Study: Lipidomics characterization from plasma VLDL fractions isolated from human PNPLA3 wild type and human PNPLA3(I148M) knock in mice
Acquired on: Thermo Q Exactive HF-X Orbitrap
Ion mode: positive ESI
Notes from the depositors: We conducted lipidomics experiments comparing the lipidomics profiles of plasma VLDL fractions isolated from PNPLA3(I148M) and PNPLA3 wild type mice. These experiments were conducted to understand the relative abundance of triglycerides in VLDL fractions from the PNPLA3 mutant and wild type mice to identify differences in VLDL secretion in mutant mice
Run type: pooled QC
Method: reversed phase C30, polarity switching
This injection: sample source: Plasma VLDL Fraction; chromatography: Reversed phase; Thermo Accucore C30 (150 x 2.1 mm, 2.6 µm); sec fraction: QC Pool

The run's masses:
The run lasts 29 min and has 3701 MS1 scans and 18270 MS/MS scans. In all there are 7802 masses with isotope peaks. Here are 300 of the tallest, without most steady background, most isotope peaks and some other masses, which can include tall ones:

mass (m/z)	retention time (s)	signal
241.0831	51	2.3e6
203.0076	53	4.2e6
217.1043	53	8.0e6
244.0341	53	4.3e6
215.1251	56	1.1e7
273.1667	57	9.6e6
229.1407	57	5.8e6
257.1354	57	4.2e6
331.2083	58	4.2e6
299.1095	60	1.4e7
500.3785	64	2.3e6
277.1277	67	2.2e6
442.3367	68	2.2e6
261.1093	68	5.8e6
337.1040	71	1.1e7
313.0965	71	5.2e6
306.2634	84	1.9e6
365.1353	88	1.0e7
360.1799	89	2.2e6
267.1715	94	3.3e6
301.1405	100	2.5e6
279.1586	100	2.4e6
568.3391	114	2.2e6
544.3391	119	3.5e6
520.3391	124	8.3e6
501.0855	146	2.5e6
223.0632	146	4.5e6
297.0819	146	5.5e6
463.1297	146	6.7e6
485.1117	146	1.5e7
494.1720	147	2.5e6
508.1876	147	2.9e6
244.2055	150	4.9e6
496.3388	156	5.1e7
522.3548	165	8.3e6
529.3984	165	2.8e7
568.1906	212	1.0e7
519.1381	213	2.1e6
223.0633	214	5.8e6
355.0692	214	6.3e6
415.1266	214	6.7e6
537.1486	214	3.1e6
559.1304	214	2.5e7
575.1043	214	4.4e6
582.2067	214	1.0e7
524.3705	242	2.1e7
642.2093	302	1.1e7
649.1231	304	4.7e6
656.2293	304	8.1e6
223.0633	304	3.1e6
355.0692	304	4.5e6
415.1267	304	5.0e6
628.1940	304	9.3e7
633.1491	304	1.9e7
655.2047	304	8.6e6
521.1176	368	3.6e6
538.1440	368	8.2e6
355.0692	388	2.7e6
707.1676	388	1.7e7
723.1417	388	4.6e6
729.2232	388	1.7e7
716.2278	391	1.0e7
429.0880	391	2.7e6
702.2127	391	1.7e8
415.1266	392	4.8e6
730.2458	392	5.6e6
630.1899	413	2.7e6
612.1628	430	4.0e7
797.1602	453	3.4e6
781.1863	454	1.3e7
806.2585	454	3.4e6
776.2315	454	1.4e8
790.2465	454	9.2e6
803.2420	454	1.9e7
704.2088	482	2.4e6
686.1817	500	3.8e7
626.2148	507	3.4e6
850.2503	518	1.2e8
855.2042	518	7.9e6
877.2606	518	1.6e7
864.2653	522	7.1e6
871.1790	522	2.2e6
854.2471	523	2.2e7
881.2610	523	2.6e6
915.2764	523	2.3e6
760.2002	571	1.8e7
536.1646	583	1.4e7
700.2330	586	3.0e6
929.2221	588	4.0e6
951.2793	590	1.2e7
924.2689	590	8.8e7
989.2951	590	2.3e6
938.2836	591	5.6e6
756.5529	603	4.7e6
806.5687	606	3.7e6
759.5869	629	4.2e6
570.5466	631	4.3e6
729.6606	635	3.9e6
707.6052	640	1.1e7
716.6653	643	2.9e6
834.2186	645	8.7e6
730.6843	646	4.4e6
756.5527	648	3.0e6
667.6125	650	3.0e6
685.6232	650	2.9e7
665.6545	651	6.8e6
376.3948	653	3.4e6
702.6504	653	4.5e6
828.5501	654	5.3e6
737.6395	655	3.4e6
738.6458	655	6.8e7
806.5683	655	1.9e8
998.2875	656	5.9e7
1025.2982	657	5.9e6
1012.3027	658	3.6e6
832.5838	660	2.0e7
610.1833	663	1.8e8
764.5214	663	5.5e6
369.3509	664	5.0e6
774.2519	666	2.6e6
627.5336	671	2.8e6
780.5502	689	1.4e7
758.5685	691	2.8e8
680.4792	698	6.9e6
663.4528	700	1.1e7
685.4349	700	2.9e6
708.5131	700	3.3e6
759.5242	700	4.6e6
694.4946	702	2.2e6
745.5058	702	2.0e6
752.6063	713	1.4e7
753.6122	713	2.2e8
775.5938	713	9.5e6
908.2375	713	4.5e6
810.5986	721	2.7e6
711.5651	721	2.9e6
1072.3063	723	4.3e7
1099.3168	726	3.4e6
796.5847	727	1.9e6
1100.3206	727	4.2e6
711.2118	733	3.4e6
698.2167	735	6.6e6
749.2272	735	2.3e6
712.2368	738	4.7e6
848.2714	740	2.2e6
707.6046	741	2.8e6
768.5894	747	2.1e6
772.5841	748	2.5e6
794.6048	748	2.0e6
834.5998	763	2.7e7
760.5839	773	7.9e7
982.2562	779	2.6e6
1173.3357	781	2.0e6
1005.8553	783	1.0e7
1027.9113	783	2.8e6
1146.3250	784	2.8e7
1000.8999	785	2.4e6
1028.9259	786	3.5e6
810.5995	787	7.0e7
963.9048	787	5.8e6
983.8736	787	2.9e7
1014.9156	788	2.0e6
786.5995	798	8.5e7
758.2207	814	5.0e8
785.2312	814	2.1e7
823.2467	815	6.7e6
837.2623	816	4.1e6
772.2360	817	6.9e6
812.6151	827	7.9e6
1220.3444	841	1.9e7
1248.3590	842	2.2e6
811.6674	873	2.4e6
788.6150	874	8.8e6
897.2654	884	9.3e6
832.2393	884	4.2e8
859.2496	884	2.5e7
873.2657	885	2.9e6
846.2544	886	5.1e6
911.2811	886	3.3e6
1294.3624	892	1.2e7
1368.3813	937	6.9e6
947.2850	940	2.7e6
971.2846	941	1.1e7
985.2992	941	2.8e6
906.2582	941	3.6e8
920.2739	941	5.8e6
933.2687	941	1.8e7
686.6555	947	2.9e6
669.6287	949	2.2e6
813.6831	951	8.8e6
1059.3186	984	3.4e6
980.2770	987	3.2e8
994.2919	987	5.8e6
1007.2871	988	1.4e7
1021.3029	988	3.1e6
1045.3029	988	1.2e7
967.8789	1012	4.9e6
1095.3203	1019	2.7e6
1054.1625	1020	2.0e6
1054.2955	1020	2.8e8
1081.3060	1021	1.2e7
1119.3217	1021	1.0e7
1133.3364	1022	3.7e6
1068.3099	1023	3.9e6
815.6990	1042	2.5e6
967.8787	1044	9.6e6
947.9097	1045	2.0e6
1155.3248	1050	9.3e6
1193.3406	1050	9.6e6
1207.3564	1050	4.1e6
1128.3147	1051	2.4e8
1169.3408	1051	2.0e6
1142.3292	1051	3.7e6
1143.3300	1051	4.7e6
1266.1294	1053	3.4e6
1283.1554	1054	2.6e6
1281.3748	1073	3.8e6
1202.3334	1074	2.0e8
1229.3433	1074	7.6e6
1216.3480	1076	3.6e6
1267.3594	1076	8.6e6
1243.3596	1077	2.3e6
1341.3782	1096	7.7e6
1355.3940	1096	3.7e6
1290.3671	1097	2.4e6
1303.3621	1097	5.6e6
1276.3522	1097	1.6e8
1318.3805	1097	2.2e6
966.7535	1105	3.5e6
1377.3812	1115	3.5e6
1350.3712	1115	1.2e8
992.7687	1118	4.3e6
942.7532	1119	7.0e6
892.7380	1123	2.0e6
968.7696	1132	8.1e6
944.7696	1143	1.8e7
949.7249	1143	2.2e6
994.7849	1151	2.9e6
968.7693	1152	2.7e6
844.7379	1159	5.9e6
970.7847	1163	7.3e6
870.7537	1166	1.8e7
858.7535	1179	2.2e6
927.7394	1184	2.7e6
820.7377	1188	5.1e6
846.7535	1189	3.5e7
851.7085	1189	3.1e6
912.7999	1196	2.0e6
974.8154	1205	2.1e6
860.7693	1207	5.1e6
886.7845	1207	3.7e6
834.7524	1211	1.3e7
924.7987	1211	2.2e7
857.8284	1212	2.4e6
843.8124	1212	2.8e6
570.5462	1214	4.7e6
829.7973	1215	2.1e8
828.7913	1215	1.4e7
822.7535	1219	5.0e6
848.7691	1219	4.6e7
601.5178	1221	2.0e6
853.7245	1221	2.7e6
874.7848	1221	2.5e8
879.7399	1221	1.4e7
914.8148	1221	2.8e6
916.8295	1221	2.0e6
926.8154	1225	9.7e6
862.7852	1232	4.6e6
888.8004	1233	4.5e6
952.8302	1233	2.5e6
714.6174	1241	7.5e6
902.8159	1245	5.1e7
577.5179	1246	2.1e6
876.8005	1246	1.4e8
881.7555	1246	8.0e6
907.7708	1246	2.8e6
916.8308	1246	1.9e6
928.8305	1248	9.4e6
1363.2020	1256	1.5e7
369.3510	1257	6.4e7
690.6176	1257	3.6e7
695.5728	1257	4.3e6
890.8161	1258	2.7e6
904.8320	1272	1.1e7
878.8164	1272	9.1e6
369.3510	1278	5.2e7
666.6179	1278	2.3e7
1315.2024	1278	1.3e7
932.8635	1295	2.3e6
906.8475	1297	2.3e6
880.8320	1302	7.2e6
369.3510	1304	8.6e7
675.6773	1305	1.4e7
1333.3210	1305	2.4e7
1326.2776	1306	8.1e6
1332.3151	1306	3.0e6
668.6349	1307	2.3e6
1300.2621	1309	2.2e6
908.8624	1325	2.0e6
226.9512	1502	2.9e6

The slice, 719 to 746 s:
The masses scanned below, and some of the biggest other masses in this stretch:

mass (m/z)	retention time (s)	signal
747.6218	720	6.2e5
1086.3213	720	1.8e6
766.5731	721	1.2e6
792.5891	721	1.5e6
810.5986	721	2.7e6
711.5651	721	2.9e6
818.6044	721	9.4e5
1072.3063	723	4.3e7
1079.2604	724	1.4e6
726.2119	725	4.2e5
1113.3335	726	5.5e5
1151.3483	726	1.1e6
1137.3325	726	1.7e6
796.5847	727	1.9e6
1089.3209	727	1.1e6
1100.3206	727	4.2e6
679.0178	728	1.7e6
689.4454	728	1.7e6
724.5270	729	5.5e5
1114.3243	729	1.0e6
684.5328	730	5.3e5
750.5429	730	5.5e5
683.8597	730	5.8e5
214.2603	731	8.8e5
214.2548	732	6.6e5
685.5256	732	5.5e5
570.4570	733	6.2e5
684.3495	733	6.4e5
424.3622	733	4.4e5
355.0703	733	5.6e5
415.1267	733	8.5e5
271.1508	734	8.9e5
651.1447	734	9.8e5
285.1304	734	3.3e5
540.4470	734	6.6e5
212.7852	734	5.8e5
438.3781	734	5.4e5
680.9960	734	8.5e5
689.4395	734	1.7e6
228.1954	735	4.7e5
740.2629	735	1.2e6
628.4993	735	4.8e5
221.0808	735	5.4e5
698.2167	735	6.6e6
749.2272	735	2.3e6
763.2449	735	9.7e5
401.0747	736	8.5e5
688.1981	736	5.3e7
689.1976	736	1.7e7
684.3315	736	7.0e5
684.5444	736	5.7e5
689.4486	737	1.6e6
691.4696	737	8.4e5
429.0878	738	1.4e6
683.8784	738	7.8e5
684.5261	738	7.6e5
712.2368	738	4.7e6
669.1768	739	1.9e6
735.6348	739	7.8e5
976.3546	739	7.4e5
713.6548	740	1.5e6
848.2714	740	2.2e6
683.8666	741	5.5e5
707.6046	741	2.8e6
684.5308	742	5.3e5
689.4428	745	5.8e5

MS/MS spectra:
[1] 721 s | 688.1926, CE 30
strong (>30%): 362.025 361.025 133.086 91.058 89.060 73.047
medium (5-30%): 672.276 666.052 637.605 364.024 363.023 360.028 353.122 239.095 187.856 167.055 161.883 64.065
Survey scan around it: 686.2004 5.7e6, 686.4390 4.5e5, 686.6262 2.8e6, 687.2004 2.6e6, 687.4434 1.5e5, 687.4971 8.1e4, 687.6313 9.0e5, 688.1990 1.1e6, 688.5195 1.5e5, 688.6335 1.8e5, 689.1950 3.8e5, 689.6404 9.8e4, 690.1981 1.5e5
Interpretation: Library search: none. No confident formula. Low-mass fragments fit 133.086 C6H13O3+, 89.060 C4H9O2+. Commonly read as 133.086 (polyethylene glycol unit), 89.060 (polyethylene glycol unit), though other structures fit.

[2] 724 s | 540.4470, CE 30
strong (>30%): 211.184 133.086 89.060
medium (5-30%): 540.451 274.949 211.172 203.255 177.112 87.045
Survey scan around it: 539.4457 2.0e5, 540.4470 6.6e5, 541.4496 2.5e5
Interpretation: [M+NH4]+ of C28H58O8; a weak lead is CCCCCCCCCCCCCCOCCOCCOCCOCCOCCOCCOCCO or something close to it. Class: Organooxygen compounds.
Assigned peaks:
- 87.045: C4H7O2+
- 540.451: C28H62NO8+ (precursor)
Possible structures for C28H58O8 [M+NH4]+ (probability):
- 34% CCCCCCCCCCCCCCOCCOCCOCCOCCOCCOCCOCCO
- 66% something else

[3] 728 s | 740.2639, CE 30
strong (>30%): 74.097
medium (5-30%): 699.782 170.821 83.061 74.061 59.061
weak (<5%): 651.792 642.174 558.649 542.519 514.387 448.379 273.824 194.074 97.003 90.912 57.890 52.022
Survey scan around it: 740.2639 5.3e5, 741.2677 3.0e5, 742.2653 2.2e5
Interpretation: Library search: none. No confident formula. Low-mass fragments fit 83.061 C4H7N2+, 74.097 C4H12N+, 74.061 C3H8NO+.

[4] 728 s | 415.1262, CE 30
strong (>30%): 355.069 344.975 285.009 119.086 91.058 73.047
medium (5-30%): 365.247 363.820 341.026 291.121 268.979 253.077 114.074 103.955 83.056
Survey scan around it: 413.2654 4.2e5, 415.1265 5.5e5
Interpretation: Reads as siloxane background ion.

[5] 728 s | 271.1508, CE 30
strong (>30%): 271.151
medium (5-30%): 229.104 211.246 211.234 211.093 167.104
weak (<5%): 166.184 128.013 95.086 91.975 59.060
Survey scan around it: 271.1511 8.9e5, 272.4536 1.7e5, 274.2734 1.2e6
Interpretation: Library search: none. No confident formula. Mass differences fit C3H6 to 229.104. Low-mass fragments fit 95.086 C7H11+, 59.060 C2H7N2+.

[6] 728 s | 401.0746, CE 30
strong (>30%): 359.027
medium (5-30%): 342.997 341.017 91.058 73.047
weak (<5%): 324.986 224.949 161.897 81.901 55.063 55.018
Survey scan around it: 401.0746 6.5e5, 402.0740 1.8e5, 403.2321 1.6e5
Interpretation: Reads as siloxane background ion.

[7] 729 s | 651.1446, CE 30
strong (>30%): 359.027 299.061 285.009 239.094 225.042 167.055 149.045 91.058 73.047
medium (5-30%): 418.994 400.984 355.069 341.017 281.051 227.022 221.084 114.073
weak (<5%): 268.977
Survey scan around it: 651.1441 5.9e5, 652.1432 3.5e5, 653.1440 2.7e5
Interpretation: Reads as siloxane background ion.

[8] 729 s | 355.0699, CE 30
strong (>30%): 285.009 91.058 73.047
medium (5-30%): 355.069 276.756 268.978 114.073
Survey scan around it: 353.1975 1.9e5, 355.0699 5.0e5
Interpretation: Reads as siloxane background ion.

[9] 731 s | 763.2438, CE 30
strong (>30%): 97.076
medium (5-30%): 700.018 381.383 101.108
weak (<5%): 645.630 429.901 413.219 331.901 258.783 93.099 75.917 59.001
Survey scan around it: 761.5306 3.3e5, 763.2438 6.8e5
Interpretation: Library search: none. No confident formula. Low-mass fragments fit 101.108 C5H13N2+, 97.076 C5H9N2+.

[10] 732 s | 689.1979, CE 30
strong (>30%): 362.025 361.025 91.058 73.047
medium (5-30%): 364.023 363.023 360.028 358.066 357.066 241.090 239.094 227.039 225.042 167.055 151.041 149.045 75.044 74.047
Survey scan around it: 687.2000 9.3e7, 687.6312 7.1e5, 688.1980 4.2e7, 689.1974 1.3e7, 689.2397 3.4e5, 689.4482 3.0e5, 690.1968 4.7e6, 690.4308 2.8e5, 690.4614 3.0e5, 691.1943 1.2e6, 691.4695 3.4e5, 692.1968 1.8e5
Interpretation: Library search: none. No confident formula. Low-mass fragments fit 149.045 C5H9O5+, 75.044 C3H7O2+.

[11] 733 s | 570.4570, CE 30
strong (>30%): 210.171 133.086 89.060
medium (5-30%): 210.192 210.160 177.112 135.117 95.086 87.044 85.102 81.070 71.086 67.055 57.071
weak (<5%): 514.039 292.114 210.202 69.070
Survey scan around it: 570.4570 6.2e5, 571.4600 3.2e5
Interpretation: [M+NH4]+ of C29H60O9; a weak lead is CCCCCCCCCCCCCOCCOCCOCCOCCOCCOCCOCCOCCO or something close to it. Class: Organooxygen compounds.
Assigned peaks:
- 57.071: C4H9+
- 67.055: C5H7+
- 69.070: C5H9+
- 71.086: C5H11+
- 81.070: C6H9+
- 85.102: C6H13+
- 87.044: C4H7O2+
- 89.060: C4H9O2+
- 95.086: C7H11+
- 133.086: C6H13O3+
- 135.117: C10H15+
- 177.112: C8H17O4+
Possible structures for C29H60O9 [M+NH4]+ (probability):
- 31% CCCCCCCCCCCCCOCCOCCOCCOCCOCCOCCOCCOCCO
- 5% CC(C)CCCCCCCCCCOCCOCCOCCOCCOCCOCCOCCOCCO
- 4% CCCCCCCCCCCC(C)OCCOCCOCCOCCOCCOCCOCCOCCO
- 60% something else

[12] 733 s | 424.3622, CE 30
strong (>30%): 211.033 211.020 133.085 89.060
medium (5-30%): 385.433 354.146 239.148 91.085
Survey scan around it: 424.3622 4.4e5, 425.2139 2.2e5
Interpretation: Best ion formula, uncertain: C22H50NO6+. Some main peaks are unassigned, so the spectrum may be mixed.

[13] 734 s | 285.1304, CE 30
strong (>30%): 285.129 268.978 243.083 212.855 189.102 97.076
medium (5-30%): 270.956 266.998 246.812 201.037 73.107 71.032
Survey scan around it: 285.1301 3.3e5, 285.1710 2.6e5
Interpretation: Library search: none. No confident formula. Mass differences fit C3H6 to 243.083.

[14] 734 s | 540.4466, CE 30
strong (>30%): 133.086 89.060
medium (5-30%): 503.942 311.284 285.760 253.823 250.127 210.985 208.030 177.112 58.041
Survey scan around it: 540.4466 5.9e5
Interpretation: [M+NH4]+ of C28H58O8; a weak lead is CCCCCCCCCCCCCCOCCOCCOCCOCCOCCOCCOCCO or something close to it.
Possible structures for C28H58O8 [M+NH4]+ (probability):
- 35% CCCCCCCCCCCCCCOCCOCCOCCOCCOCCOCCOCCO
- 65% something else

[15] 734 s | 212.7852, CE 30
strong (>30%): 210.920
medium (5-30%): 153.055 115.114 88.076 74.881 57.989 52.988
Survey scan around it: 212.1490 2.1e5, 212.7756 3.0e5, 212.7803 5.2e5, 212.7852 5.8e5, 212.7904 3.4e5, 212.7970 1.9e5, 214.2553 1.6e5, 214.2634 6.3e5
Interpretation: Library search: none. No confident formula. The spectrum may be mixed.

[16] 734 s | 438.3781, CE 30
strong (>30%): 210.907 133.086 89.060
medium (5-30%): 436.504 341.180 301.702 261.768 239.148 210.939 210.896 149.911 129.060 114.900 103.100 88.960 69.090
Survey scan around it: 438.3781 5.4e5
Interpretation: Likely formula C23H48O6 ([M+NH4]+, ion C23H52NO6+). Class: Organooxygen compounds. This scan alone may not settle the call.
Possible structures for C23H48O6 [M+NH4]+ (probability):
- 10% 2-[2-[2-[2-(2-tridecoxyethoxy)ethoxy]ethoxy]ethoxy]ethanol, CCCCCCCCCCCCCOCCOCCOCCOCCOCCO
- 6% CCCCCCCCCCCC(C)OCCOCCOCCOCCOCCO (in silico)
- 3% CCCCCCCC(CCCCC)OCCOCCOCCOCCOCCO
- 81% something else

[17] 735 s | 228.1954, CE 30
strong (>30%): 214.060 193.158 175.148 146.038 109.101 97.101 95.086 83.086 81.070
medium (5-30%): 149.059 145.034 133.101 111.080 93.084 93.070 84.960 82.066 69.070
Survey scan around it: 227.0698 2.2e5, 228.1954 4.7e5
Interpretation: [M+H]+ of C13H25NO2, probably 1-(heptan-2-ylamino)cyclopentane-1-carboxylic acid, CCCCCC(C)NC1(C(=O)O)CCCC1.
Assigned peaks:
- 69.070: C5H9+
- 81.070: C6H9+
- 82.066: C5H8N+
- 83.086: C6H11+
- 93.070: C7H9+
- 95.086: C7H11+
- 97.101: C7H13+
- 109.101: C8H13+
- 111.080: C7H11O+
- 133.101: C10H13+
- 175.148: C13H19+ (loss of 2 H2O + NH3)
- 193.158: C13H21O+ (loss of H2O + NH3)
Possible structures for C13H25NO2 [M+H]+ (probability):
- 83% 1-(heptan-2-ylamino)cyclopentane-1-carboxylic acid, CCCCCC(C)NC1(C(=O)O)CCCC1
- 17% something else

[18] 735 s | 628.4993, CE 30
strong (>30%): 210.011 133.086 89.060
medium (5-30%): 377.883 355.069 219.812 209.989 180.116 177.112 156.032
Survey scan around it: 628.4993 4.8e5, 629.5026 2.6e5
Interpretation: Best ion formula, uncertain: C32H70NO10+.
Assigned peaks:
- 89.060: C4H9O2+
- 133.086: C6H13O3+
- 177.112: C8H17O4+
Possible structures for C32H66O10 [M+NH4]+ (probability):
- 39% CCCCCCCCCCCCCCOCCOCCOCCOCCOCCOCCOCCOCCOCCO
- 61% something else

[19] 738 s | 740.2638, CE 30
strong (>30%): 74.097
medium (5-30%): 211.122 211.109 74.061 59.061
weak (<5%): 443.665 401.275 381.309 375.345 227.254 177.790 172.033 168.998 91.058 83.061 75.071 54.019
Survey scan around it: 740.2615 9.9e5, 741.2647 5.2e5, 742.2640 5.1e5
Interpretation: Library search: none. No confident formula. Low-mass fragments fit 74.097 C4H12N+, 74.061 C3H8NO+.

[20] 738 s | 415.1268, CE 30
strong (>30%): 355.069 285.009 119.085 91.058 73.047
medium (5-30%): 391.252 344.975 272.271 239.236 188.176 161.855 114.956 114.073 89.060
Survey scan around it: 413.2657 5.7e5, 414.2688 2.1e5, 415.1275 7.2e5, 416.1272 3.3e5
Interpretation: Reads as siloxane background ion.

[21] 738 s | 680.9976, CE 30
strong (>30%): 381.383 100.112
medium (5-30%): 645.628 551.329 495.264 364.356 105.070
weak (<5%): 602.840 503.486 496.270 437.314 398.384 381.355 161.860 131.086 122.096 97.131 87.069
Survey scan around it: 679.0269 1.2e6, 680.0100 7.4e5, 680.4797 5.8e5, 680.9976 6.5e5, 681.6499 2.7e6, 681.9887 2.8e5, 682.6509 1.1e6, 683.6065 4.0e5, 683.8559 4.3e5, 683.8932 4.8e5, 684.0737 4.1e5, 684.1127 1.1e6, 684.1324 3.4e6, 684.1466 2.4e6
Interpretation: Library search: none. No confident formula. Low-mass fragments fit 105.070 C8H9+, 100.112 C6H14N+.

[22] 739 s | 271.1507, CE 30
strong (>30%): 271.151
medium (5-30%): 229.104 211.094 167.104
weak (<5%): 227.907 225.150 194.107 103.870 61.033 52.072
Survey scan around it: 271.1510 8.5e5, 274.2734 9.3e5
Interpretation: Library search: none. No confident formula. Mass differences fit C3H6 to 229.104.

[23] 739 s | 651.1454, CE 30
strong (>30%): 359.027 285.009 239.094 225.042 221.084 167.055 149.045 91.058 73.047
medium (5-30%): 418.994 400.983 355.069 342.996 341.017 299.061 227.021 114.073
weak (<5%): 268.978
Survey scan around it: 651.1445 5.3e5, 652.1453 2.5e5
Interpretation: Reads as siloxane background ion.

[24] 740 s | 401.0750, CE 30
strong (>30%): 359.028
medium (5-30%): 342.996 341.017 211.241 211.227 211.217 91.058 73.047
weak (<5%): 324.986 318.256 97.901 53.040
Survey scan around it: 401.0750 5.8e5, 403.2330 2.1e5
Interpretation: Reads as siloxane background ion.

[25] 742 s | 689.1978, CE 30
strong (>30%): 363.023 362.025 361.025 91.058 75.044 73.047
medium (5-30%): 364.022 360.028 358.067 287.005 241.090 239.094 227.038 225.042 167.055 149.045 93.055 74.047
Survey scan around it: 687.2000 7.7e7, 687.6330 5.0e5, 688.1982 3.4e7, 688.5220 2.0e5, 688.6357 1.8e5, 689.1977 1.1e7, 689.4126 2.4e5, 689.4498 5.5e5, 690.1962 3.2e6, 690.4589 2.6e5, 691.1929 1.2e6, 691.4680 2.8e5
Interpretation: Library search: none. No confident formula. Low-mass fragments fit 149.045 C5H9O5+, 93.055 C3H9O3+, 75.044 C3H7O2+.

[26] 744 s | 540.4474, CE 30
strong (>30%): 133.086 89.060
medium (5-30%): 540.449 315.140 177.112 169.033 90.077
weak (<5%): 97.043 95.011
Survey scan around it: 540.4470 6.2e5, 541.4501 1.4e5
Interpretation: [M+NH4]+ of C28H58O8; a weak lead is CCCCCCCCCCCCCCOCCOCCOCCOCCOCCOCCOCCO or something close to it. Class: Organooxygen compounds.
Assigned peaks:
- 169.033: C4H9O7+
- 540.449: C28H62NO8+ (precursor)
Possible structures for C28H58O8 [M+NH4]+ (probability):
- 35% CCCCCCCCCCCCCCOCCOCCOCCOCCOCCOCCOCCO
- 65% something else

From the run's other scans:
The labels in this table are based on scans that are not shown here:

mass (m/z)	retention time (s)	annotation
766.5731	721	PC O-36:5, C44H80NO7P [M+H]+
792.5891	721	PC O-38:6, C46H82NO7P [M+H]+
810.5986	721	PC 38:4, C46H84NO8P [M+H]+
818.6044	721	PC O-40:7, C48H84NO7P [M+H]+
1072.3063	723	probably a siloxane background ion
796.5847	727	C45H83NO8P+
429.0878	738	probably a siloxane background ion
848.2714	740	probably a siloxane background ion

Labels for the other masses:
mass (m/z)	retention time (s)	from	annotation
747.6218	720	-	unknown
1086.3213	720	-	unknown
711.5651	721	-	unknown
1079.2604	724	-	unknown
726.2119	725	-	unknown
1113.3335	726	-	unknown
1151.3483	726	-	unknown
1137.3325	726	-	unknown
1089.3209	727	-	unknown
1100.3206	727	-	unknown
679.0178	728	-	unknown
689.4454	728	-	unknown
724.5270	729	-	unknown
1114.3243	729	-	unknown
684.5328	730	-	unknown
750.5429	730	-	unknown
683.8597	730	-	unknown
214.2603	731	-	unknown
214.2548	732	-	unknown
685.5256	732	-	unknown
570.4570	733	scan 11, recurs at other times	tentatively CCCCCCCCCCCCCOCCOCCOCCOCCOCCOCCOCCOCCO or an isomer, C29H60O9 [M+NH4]+, usually a lab contaminant (perhaps background, or a peak's tail)
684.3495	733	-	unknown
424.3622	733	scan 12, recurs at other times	tentatively C22H50NO6+ (the spectrum may be mixed) (perhaps background, or a peak's tail)
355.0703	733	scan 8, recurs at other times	probably a siloxane background ion (perhaps background, or a peak's tail)
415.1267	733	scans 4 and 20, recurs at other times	probably a siloxane background ion (perhaps background, or a peak's tail)
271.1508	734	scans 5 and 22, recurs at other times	unknown (perhaps background, or a peak's tail)
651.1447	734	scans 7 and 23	probably a siloxane background ion
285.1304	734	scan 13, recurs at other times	unknown (perhaps background, or a peak's tail)
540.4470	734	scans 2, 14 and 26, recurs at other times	tentatively CCCCCCCCCCCCCCOCCOCCOCCOCCOCCOCCOCCO or an isomer, C28H58O8 [M+NH4]+, usually a lab contaminant (perhaps background, or a peak's tail)
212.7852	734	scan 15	unknown
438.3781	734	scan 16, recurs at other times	probably C23H48O6 [M+NH4]+ (perhaps background, or a peak's tail)
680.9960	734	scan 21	unknown
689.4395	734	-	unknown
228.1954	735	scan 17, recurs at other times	likely 1-(heptan-2-ylamino)cyclopentane-1-carboxylic acid, C13H25NO2 [M+H]+ (perhaps background, or a peak's tail)
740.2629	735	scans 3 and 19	unknown
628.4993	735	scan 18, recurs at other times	tentatively C32H70NO10+ (perhaps background, or a peak's tail)
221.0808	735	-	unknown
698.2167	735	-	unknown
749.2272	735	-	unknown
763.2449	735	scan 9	unknown
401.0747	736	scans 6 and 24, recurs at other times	probably a siloxane background ion (perhaps background, or a peak's tail)
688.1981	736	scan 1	unknown
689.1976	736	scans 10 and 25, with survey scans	probably an isotope peak of 688.1981
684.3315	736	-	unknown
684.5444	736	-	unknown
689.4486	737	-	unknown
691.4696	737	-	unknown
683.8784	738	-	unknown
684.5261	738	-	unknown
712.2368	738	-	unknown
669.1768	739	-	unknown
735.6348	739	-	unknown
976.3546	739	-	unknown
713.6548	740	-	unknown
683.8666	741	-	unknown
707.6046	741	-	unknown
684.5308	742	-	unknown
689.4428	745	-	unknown